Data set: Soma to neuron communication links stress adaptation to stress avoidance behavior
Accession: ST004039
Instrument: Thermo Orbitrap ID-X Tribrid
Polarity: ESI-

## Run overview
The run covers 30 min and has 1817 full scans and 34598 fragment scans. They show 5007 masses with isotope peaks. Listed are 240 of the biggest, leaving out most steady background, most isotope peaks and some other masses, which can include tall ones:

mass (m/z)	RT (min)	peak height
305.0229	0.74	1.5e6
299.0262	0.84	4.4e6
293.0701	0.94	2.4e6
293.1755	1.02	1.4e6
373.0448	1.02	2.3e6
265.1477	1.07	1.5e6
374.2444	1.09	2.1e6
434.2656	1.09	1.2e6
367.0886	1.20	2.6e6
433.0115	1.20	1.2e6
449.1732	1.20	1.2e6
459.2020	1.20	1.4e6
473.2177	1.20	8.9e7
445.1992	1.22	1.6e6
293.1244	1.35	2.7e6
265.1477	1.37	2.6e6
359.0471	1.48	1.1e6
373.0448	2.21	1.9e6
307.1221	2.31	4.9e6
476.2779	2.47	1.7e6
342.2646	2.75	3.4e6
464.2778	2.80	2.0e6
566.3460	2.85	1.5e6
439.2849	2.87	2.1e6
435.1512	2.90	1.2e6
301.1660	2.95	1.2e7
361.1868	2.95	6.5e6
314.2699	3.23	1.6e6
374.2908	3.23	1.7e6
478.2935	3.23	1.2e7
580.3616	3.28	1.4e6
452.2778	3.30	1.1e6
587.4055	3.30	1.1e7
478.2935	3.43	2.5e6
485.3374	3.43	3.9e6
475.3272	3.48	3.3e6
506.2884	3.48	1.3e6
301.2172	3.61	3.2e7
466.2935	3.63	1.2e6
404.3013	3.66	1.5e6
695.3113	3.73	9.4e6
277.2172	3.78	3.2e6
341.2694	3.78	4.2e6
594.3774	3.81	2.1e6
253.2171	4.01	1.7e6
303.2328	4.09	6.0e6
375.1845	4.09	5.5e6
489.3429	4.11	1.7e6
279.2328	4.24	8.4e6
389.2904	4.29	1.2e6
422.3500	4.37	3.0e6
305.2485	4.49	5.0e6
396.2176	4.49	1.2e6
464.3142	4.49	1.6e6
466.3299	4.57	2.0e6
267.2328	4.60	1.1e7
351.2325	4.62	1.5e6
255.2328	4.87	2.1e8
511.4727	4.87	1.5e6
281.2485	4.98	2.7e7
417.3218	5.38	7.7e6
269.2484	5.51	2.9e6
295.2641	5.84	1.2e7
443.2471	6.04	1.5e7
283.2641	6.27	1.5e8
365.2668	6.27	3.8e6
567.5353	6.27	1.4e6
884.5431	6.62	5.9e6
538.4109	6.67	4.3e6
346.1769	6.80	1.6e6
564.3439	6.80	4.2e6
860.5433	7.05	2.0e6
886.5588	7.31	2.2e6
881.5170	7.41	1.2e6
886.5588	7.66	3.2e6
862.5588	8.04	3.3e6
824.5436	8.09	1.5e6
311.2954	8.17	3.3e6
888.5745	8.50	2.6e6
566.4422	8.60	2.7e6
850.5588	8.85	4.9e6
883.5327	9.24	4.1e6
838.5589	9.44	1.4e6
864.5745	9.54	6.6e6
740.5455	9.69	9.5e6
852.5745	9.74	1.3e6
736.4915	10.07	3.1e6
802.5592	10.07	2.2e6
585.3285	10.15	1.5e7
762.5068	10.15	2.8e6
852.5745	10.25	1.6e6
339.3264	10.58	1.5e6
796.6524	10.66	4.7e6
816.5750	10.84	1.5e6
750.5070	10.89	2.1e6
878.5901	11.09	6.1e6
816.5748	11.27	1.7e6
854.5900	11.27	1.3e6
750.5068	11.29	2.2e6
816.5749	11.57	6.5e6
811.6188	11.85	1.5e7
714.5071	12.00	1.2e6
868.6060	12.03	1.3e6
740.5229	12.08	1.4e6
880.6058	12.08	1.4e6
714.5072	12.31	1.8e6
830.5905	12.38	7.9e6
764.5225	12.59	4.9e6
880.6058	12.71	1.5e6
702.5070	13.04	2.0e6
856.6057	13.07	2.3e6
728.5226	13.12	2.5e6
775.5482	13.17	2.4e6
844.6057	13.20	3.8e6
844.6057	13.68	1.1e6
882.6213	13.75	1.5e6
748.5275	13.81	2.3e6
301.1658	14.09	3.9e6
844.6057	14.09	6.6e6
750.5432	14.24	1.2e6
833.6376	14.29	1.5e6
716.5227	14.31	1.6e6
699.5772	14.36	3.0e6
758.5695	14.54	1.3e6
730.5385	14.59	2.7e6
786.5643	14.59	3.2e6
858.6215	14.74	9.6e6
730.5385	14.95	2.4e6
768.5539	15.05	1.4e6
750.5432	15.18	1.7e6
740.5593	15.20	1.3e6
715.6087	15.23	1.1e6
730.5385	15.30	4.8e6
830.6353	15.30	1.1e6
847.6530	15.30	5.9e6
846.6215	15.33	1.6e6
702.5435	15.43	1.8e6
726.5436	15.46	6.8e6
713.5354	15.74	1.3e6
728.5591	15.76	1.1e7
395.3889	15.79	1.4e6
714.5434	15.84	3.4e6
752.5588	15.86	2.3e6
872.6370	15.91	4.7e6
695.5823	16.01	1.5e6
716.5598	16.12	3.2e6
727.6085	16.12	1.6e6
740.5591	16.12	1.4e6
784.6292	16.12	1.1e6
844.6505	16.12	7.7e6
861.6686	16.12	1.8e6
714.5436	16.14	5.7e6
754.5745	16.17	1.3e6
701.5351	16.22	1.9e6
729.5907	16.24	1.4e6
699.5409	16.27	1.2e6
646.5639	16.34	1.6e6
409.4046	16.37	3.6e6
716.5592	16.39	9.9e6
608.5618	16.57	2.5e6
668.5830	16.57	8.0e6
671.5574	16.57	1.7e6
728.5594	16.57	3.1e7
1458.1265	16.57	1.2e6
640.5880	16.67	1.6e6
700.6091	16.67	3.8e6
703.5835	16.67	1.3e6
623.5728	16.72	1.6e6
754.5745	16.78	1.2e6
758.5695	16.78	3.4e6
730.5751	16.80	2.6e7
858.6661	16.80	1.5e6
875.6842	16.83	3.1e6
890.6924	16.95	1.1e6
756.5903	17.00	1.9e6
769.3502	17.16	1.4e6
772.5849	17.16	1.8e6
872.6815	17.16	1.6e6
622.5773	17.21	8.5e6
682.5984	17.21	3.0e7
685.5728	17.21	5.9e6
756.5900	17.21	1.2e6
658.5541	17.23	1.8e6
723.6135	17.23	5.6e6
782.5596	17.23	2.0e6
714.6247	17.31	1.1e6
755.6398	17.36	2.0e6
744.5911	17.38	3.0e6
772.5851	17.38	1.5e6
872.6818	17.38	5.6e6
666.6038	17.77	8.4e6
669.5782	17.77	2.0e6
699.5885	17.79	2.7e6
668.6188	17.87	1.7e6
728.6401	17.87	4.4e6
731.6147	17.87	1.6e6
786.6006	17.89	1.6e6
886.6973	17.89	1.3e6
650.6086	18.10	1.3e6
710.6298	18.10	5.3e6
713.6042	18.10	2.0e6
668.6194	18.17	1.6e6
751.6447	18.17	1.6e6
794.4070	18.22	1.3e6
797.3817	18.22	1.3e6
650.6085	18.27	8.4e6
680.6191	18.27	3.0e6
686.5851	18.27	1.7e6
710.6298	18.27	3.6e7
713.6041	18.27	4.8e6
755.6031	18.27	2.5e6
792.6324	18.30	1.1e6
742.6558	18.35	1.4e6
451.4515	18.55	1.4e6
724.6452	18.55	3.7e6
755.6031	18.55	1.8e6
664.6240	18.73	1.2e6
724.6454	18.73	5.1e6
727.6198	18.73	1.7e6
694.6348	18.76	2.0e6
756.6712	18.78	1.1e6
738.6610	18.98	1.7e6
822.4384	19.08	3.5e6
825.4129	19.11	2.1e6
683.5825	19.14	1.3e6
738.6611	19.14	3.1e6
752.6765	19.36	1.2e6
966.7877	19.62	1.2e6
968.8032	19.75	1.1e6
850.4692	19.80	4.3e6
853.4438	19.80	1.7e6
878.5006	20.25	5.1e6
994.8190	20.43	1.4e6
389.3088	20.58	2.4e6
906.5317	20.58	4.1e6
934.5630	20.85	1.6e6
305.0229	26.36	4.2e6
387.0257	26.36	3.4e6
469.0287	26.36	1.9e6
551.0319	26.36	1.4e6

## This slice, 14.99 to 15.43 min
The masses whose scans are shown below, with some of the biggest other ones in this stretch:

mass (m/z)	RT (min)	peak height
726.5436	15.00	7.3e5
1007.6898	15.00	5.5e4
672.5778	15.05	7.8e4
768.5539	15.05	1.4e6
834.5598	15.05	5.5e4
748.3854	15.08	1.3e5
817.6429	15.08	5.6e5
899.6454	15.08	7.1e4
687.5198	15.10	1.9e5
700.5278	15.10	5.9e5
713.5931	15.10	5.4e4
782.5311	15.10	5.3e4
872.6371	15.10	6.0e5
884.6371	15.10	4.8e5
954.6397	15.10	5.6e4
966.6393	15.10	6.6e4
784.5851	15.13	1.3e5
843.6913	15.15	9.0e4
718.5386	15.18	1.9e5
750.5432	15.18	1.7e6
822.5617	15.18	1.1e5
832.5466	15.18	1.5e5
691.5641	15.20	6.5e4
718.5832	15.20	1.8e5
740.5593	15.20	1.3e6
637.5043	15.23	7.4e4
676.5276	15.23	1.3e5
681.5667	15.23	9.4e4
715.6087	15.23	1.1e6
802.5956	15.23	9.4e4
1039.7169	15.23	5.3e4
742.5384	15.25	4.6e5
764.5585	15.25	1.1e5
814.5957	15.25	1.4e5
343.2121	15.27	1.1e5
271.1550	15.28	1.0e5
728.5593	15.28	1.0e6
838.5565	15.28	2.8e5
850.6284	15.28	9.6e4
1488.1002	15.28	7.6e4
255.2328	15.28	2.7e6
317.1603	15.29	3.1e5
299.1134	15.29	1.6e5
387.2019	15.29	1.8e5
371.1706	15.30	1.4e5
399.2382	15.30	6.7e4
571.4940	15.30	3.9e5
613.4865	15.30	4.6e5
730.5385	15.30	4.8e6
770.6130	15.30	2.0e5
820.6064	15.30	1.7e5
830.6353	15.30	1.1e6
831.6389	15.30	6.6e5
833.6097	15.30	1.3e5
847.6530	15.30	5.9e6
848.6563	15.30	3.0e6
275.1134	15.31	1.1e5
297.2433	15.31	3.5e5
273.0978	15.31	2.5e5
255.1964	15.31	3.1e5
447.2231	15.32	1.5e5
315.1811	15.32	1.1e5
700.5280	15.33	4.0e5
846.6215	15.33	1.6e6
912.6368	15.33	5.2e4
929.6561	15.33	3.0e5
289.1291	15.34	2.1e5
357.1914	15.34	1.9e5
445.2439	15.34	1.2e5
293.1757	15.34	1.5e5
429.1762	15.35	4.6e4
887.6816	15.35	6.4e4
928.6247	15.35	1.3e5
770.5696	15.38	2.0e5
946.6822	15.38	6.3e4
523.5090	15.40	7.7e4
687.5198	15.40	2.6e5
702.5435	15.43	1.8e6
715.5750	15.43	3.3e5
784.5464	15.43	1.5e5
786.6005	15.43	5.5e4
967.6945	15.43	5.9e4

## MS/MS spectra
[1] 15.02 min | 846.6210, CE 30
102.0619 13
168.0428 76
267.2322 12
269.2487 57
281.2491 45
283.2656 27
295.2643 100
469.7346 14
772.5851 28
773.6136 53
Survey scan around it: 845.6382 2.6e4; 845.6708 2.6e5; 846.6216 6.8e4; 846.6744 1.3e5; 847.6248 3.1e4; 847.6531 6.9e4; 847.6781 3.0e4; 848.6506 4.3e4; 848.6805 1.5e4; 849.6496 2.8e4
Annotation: Likely formula C44H86NO8P ([M+CH3COO]-, ion C46H89NO10P-). Class: Glycerophospholipids.
Assigned peaks: 168.0428: C4H11NO4P-; 267.2322: C17H31O2-; 269.2487: C17H33O2-; 281.2491: C18H33O2-; 295.2643: C19H35O2-; 772.5851: C43H83NO8P- loss of C3H6O2

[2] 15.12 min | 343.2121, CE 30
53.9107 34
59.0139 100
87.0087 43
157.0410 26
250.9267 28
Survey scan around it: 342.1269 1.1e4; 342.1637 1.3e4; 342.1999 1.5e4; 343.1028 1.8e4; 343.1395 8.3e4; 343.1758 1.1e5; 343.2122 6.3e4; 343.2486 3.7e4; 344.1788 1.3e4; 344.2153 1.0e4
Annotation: Composition C18H31O6-; not identified further.
Assigned peaks: 59.0139: C2H3O2-; 87.0087: C3H3O3-

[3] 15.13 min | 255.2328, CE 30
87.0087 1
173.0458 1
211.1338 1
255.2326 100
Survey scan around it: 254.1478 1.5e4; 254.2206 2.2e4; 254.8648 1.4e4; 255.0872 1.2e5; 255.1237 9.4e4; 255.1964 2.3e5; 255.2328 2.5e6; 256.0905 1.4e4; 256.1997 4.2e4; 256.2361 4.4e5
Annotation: Tentative composition C16H31O2-. A better scan would help confirm this.

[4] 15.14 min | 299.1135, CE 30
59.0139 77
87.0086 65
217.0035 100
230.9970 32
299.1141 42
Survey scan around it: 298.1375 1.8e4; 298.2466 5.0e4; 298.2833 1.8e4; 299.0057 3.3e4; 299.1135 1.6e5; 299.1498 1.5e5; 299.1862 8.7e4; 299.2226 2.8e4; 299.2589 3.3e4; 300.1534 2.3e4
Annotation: Tentative composition C14H19O7-. A better scan would help confirm this. The spectrum may be mixed.
Assigned peaks: 59.0139: C2H3O2-; 87.0086: C3H3O3-; 299.1141: C14H19O7- (precursor)

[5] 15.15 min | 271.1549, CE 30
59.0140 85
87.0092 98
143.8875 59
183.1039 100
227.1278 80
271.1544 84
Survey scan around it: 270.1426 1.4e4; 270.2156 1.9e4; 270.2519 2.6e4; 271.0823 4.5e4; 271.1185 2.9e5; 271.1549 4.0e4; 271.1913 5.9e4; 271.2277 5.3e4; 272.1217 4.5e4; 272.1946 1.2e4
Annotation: Tentative composition C14H23O5-. The spectrum may be mixed.

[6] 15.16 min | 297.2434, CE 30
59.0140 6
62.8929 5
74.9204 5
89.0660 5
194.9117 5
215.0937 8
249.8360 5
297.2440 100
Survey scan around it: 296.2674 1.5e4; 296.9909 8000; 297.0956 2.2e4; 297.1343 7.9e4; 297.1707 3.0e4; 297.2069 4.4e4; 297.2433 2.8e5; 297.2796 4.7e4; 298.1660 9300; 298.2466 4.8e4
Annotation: Tentative composition C18H33O3-. A better scan would help confirm this.

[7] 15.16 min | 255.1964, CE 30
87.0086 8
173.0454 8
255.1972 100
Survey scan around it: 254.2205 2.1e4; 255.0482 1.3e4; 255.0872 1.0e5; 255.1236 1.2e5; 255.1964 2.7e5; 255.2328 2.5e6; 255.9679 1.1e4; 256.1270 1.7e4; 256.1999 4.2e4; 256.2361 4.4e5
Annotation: Tentative composition C15H27O3-. The spectrum may be mixed.
Assigned peaks: 87.0086: C3H3O3- loss of C12H24; 255.1972: C15H27O3- (precursor)

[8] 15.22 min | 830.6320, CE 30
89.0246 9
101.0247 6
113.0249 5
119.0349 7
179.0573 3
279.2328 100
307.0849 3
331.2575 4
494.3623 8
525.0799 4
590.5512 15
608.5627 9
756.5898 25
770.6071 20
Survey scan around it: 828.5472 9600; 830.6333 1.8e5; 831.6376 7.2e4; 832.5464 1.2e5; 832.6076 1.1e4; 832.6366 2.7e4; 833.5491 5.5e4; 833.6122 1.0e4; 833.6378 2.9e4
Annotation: Likely formula C44H85NO9 ([M+CH3COO]-, ion C46H88NO11-). A better scan would help confirm this.
Assigned peaks: 89.0246: C3H5O3-; 101.0247: C4H5O3-; 113.0249: C5H5O3-; 119.0349: C4H7O4-; 279.2328: C18H31O2-; 590.5512: C38H72NO3-; 608.5627: C38H74NO4-

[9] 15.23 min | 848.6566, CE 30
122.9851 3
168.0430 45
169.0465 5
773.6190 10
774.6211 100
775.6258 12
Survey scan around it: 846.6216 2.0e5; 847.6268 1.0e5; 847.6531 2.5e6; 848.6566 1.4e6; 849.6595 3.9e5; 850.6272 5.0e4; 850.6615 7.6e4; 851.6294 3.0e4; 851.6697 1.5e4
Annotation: Tentative composition C46H92N2O9P-. What was isolated is the M+1 isotope of that ion.

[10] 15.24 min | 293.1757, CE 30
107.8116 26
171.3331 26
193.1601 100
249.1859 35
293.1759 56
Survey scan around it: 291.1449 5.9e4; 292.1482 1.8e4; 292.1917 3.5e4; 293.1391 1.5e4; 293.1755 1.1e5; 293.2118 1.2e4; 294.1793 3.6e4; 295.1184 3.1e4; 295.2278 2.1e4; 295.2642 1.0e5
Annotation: Likely formula C17H26O4 ([M-H]-, ion C17H25O4-). A better scan would help confirm this.
Assigned peaks: 193.1601: C13H21O- loss of C4H4O3; 249.1859: C16H25O2- loss of CO2; 293.1759: C17H25O4- (precursor)

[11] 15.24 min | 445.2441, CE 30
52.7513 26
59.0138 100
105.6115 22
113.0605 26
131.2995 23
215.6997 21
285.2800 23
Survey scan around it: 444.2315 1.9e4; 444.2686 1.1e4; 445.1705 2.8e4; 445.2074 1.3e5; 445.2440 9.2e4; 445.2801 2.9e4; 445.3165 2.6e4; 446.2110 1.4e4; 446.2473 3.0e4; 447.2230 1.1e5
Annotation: Tentative composition C22H37O9-. A better scan would help confirm this. The spectrum may be mixed.
Assigned peaks: 59.0138: C2H3O2-; 113.0605: C6H9O2-

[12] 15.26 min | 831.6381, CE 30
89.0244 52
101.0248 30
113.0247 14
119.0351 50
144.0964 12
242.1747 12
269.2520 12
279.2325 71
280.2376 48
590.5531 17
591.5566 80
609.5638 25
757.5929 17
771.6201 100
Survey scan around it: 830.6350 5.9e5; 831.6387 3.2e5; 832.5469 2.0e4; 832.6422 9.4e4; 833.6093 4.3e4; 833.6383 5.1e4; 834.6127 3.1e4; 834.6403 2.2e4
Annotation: Composition C46H88NO11-; not identified further. What was isolated is the M+1 isotope of that ion.

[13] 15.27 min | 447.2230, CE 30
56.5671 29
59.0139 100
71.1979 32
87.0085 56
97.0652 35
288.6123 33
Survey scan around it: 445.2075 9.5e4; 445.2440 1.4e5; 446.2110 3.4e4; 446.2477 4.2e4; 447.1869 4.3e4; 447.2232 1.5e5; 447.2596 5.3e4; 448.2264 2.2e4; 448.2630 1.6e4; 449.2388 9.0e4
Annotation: Composition C21H35O10-; not identified further.
Assigned peaks: 59.0139: C2H3O2-; 87.0085: C3H3O3-; 97.0652: C6H9O-

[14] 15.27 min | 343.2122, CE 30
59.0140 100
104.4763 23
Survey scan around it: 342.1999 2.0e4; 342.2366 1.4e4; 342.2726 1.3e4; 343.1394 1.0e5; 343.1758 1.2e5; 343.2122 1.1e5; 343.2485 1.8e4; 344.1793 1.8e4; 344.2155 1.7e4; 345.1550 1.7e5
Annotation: Composition C18H31O6-; not identified further. A better scan would help confirm this. The spectrum may be mixed.
Assigned peaks: 59.0140: C2H3O2-

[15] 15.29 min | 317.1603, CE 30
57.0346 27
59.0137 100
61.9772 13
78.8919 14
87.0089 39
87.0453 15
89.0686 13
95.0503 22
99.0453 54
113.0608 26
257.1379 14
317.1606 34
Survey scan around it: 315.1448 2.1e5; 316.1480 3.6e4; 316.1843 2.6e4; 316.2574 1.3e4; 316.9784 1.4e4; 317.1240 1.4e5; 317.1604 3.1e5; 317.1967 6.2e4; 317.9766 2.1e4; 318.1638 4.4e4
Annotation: Composition C15H25O7-; not identified further.
Assigned peaks: 57.0346: C3H5O-; 59.0137: C2H3O2-; 87.0089: C3H3O3-; 87.0453: C4H7O2-; 95.0503: C6H7O-; 99.0453: C5H7O2-; 113.0608: C6H9O2-; 317.1606: C15H25O7- (precursor)

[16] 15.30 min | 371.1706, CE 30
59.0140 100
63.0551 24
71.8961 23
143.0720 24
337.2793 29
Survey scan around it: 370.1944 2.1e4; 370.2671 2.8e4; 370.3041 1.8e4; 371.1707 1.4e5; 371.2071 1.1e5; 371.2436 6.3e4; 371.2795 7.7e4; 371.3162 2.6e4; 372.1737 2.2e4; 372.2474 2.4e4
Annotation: Composition C18H27O8-; not identified further.
Assigned peaks: 59.0140: C2H3O2-; 143.0720: C7H11O3-

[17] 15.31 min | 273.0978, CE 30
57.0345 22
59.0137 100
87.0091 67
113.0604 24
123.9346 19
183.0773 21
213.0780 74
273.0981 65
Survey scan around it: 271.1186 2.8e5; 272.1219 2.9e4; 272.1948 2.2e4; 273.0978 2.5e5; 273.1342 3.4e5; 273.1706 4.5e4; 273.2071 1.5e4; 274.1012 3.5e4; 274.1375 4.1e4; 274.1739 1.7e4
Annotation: Composition C12H17O7-; not identified further.
Assigned peaks: 57.0345: C3H5O-; 59.0137: C2H3O2-; 87.0091: C3H3O3- loss of C9H14O4; 113.0604: C6H9O2- loss of C6H8O5; 273.0981: C12H17O7- (precursor)

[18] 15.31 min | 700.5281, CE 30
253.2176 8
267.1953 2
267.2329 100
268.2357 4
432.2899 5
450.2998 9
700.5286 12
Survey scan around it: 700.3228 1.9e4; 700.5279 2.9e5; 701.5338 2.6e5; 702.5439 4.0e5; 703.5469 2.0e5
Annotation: Likely formula C39H76NO7P ([M-H]-, ion C39H75NO7P-). Class: Glycerophospholipids.
Assigned peaks: 253.2176: C16H29O2-; 267.2329: C17H31O2-; 450.2998: C22H45NO6P-; 700.5286: C39H75NO7P- (precursor)

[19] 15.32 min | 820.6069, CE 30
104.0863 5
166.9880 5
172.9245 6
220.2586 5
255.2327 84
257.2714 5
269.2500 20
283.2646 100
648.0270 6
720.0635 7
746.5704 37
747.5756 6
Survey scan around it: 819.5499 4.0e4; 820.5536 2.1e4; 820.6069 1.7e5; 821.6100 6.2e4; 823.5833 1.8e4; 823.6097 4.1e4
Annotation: Fragments are those of a phosphatidylcholine. Mass fits PC 16:0_18:0, C42H84NO8P, as [M+CH3COO]-. Branching and the place of the chain on the backbone are not determined.
Assigned peaks: 255.2327: C16H31O2-; 283.2646: C18H35O2-; 746.5704: C41H81NO8P- loss of C3H6O2

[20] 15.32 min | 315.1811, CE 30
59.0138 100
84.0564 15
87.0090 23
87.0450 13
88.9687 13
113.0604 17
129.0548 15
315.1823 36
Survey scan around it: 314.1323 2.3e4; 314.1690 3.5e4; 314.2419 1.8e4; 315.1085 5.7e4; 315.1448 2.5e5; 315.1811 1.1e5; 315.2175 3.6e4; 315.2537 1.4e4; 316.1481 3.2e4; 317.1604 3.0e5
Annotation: Composition C16H27O6-; not identified further.
Assigned peaks: 59.0138: C2H3O2-; 87.0090: C3H3O3-; 87.0450: C4H7O2-; 113.0604: C6H9O2-; 129.0548: C6H9O3- loss of C10H18O3; 315.1823: C16H27O6- (precursor)

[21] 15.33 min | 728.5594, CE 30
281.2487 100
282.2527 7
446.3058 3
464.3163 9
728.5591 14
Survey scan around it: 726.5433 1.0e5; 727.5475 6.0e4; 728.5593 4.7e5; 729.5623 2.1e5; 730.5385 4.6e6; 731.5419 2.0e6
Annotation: Likely formula C41H80NO7P ([M-H]-, ion C41H79NO7P-). Class: Glycerophospholipids.
Assigned peaks: 281.2487: C18H33O2-; 728.5591: C41H79NO7P- (precursor)

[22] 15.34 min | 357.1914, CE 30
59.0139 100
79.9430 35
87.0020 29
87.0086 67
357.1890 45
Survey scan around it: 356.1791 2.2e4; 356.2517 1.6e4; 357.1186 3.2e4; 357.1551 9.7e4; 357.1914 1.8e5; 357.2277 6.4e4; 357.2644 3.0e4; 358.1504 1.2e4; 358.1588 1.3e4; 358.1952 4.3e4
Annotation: Composition C18H29O7-; not identified further.
Assigned peaks: 59.0139: C2H3O2-; 87.0086: C3H3O3-; 357.1890: C18H29O7- (precursor)

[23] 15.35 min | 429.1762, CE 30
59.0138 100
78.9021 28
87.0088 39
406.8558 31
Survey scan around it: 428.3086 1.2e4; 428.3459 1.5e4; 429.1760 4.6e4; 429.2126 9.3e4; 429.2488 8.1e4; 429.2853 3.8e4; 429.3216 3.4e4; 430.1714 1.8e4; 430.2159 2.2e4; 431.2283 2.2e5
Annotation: Composition C20H29O10-; not identified further.
Assigned peaks: 59.0138: C2H3O2-; 87.0088: C3H3O3-

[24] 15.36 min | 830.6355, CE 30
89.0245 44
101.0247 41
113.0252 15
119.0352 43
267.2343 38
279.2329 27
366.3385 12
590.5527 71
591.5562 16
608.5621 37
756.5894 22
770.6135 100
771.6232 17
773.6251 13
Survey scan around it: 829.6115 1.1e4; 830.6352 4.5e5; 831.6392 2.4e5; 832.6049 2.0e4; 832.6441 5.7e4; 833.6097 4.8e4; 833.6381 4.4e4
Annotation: Likely formula C44H85NO9 ([M+CH3COO]-, ion C46H88NO11-). Class: Fatty Acyls.
Assigned peaks: 89.0245: C3H5O3-; 101.0247: C4H5O3-; 113.0252: C5H5O3-; 119.0352: C4H7O4-; 279.2329: C18H31O2-; 366.3385: C23H44NO2-; 590.5527: C38H72NO3-; 608.5621: C38H74NO4-; 770.6135: C44H84NO9- loss of C2H4O2

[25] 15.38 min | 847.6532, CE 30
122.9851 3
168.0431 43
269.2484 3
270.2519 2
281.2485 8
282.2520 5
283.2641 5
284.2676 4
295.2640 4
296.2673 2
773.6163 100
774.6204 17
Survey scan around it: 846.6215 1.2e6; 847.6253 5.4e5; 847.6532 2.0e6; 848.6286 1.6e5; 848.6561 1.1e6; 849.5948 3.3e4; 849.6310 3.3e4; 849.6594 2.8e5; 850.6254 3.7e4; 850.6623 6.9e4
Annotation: Likely the lipid SM 39:1;O3 (C44H89N2O7P, [M+CH3COO]-).
Assigned peaks: 168.0431: C4H11NO4P-; 281.2485: C18H33O2-; 283.2641: C18H35O2-; 773.6163: C43H86N2O7P- loss of C3H6O2

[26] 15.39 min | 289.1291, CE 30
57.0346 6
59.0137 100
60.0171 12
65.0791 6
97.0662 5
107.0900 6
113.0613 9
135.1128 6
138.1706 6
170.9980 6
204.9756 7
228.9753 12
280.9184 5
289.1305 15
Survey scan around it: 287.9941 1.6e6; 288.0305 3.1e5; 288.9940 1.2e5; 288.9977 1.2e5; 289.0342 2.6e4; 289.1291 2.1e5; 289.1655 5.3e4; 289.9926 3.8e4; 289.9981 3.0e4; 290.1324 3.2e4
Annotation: Composition C13H21O7-; not identified further. A better scan would help confirm this. The spectrum may be mixed.
Assigned peaks: 57.0346: C3H5O-; 59.0137: C2H3O2-; 97.0662: C6H9O- loss of C7H12O6; 113.0613: C6H9O2- loss of C7H12O5; 289.1305: C13H21O7- (precursor)

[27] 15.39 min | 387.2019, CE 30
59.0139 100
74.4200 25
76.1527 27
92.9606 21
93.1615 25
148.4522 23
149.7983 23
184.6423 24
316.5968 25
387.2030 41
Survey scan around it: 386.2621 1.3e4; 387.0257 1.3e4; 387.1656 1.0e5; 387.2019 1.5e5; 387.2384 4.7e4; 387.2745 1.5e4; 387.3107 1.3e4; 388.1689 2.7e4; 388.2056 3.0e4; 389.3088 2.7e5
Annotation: Tentative composition C19H31O8-. Much of the strong signal is not assigned to this ion. The spectrum may be mixed.

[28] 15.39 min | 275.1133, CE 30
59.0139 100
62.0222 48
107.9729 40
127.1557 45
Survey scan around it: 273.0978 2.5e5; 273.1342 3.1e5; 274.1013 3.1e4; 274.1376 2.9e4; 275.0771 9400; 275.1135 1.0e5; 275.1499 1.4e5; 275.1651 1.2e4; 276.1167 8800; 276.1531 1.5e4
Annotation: Tentative composition C12H19O7-. The spectrum may be mixed.

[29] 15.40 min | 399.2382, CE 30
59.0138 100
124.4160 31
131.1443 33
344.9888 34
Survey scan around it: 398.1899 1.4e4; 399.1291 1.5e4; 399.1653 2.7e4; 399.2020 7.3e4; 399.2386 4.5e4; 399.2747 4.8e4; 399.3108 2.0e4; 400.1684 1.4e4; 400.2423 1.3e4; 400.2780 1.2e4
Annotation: Composition C21H35O7-; not identified further. The spectrum may be mixed.
Assigned peaks: 59.0138: C2H3O2-; 131.1443: C8H19O-

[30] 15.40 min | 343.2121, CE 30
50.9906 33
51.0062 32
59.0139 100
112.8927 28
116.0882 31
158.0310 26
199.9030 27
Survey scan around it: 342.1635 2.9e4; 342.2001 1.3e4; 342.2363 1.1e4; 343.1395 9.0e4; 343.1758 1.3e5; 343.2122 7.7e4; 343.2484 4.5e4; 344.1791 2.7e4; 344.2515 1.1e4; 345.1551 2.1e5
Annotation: Tentative composition C18H31O6-. Much of the strong signal is not assigned to this ion. The spectrum may be mixed.

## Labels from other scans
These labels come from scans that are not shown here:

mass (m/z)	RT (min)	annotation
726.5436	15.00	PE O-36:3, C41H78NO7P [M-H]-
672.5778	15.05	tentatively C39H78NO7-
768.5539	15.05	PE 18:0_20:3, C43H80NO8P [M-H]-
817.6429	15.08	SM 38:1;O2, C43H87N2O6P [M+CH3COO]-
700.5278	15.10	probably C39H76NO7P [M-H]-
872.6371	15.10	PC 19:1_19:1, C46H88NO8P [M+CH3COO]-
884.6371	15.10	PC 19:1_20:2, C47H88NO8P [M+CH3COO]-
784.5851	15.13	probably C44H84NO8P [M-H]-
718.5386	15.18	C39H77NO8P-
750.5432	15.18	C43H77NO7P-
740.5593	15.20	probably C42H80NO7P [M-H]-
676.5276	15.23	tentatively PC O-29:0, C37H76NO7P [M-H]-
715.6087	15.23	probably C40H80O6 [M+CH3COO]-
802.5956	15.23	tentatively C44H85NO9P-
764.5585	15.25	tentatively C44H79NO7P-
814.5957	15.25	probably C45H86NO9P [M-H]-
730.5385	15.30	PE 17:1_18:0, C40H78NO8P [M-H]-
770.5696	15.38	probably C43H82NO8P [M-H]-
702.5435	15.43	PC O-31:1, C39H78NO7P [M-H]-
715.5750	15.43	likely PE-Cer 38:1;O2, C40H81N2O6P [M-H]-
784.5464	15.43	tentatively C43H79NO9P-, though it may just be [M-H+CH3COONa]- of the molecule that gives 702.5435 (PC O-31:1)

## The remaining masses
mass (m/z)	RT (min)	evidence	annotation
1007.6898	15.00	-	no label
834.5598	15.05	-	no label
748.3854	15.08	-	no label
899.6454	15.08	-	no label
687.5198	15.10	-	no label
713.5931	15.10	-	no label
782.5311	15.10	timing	probably [M-H+CH3COONa]- of the molecule that gives 700.5278 (C39H76NO7P)
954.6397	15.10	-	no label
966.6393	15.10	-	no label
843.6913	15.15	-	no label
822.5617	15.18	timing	probably [M-H+CH3COONa]- of the molecule that gives 740.5593 (C42H80NO7P)
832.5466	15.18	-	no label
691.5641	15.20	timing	probably [M+Cl]- of the molecule that gives 715.6087 (C40H80O6)
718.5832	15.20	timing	probably [M+NO3]- of the molecule that gives 715.6087 (C40H80O6)
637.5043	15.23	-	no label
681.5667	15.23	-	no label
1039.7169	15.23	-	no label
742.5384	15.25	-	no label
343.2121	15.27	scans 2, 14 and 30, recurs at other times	C18H31O6- (perhaps background, or a peak's tail)
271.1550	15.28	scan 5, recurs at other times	tentatively C14H23O5- (the spectrum may be mixed) (perhaps background, or a peak's tail)
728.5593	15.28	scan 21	probably C41H80NO7P [M-H]-
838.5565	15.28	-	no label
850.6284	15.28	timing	probably [M+NO3]- of the molecule that gives 847.6530 (likely SM 39:1;O3)
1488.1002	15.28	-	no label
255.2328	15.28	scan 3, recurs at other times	tentatively C16H31O2- (perhaps background, or a peak's tail)
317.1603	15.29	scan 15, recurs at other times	C15H25O7- (perhaps background, or a peak's tail)
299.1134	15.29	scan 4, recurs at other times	tentatively C14H19O7- (the spectrum may be mixed) (perhaps background, or a peak's tail)
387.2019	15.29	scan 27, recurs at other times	tentatively C19H31O8- (the spectrum may be mixed) (perhaps background, or a peak's tail)
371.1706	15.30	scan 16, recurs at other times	C18H27O8- (perhaps background, or a peak's tail)
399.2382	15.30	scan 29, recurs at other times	C21H35O7- (the spectrum may be mixed) (perhaps background, or a peak's tail)
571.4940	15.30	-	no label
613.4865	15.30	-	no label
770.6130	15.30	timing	probably [M-H]- of the molecule that gives 830.6353 (C44H85NO9)
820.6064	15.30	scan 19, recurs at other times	PC 16:0_18:0, C42H84NO8P [M+CH3COO]- (perhaps background, or a peak's tail)
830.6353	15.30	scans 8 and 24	probably C44H85NO9 [M+CH3COO]-
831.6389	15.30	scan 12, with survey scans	probably an isotope peak of 830.6353
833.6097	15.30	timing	probably [M+NO3]- of the molecule that gives 830.6353 (C44H85NO9)
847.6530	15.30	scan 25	likely SM 39:1;O3, C44H89N2O7P [M+CH3COO]-
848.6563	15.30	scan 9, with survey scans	probably an isotope peak of 847.6530
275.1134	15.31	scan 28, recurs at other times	tentatively C12H19O7- (the spectrum may be mixed) (perhaps background, or a peak's tail)
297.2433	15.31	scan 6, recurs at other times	tentatively C18H33O3- (perhaps background, or a peak's tail)
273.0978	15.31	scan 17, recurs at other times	C12H17O7- (perhaps background, or a peak's tail)
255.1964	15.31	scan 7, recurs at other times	tentatively C15H27O3- (the spectrum may be mixed) (perhaps background, or a peak's tail)
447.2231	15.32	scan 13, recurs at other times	C21H35O10- (perhaps background, or a peak's tail)
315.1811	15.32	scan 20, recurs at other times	C16H27O6- (perhaps background, or a peak's tail)
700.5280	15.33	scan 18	probably C39H76NO7P [M-H]-
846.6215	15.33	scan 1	probably C44H86NO8P [M+CH3COO]-
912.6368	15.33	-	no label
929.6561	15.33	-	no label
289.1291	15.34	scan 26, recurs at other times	probably C13H21O7- (the spectrum may be mixed) (perhaps background, or a peak's tail)
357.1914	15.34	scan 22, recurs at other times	C18H29O7- (perhaps background, or a peak's tail)
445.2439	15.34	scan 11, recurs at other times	tentatively C22H37O9- (the spectrum may be mixed) (perhaps background, or a peak's tail)
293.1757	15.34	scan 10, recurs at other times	probably C17H26O4 [M-H]- (perhaps background, or a peak's tail)
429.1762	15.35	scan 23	C20H29O10-
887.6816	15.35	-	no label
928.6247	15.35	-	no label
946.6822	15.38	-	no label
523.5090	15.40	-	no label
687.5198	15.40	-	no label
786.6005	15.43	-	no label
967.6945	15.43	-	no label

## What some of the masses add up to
- At 15.10 min, 2 masses probably come from one molecule, C39H76NO7P: 700.5278 [M-H]- and 782.5311 [M-H+CH3COONa]-.
- At 15.20 min, 2 masses probably come from one molecule, C42H80NO7P: 740.5593 [M-H]- and 822.5617 [M-H+CH3COONa]-.
- At 15.23 min, 3 masses probably come from one molecule, C40H80O6: 715.6087 [M+CH3COO]-, 691.5641 [M+Cl]- and 718.5832 [M+NO3]-.
- At 15.30 min, 2 masses probably come from one molecule, likely SM 39:1;O3 (C44H89N2O7P): 847.6530 [M+CH3COO]- and 850.6284 [M+NO3]-.
- At 15.30 min, 3 masses probably come from one molecule, C44H85NO9: 830.6353 [M+CH3COO]-, 770.6130 [M-H]- and 833.6097 [M+NO3]-.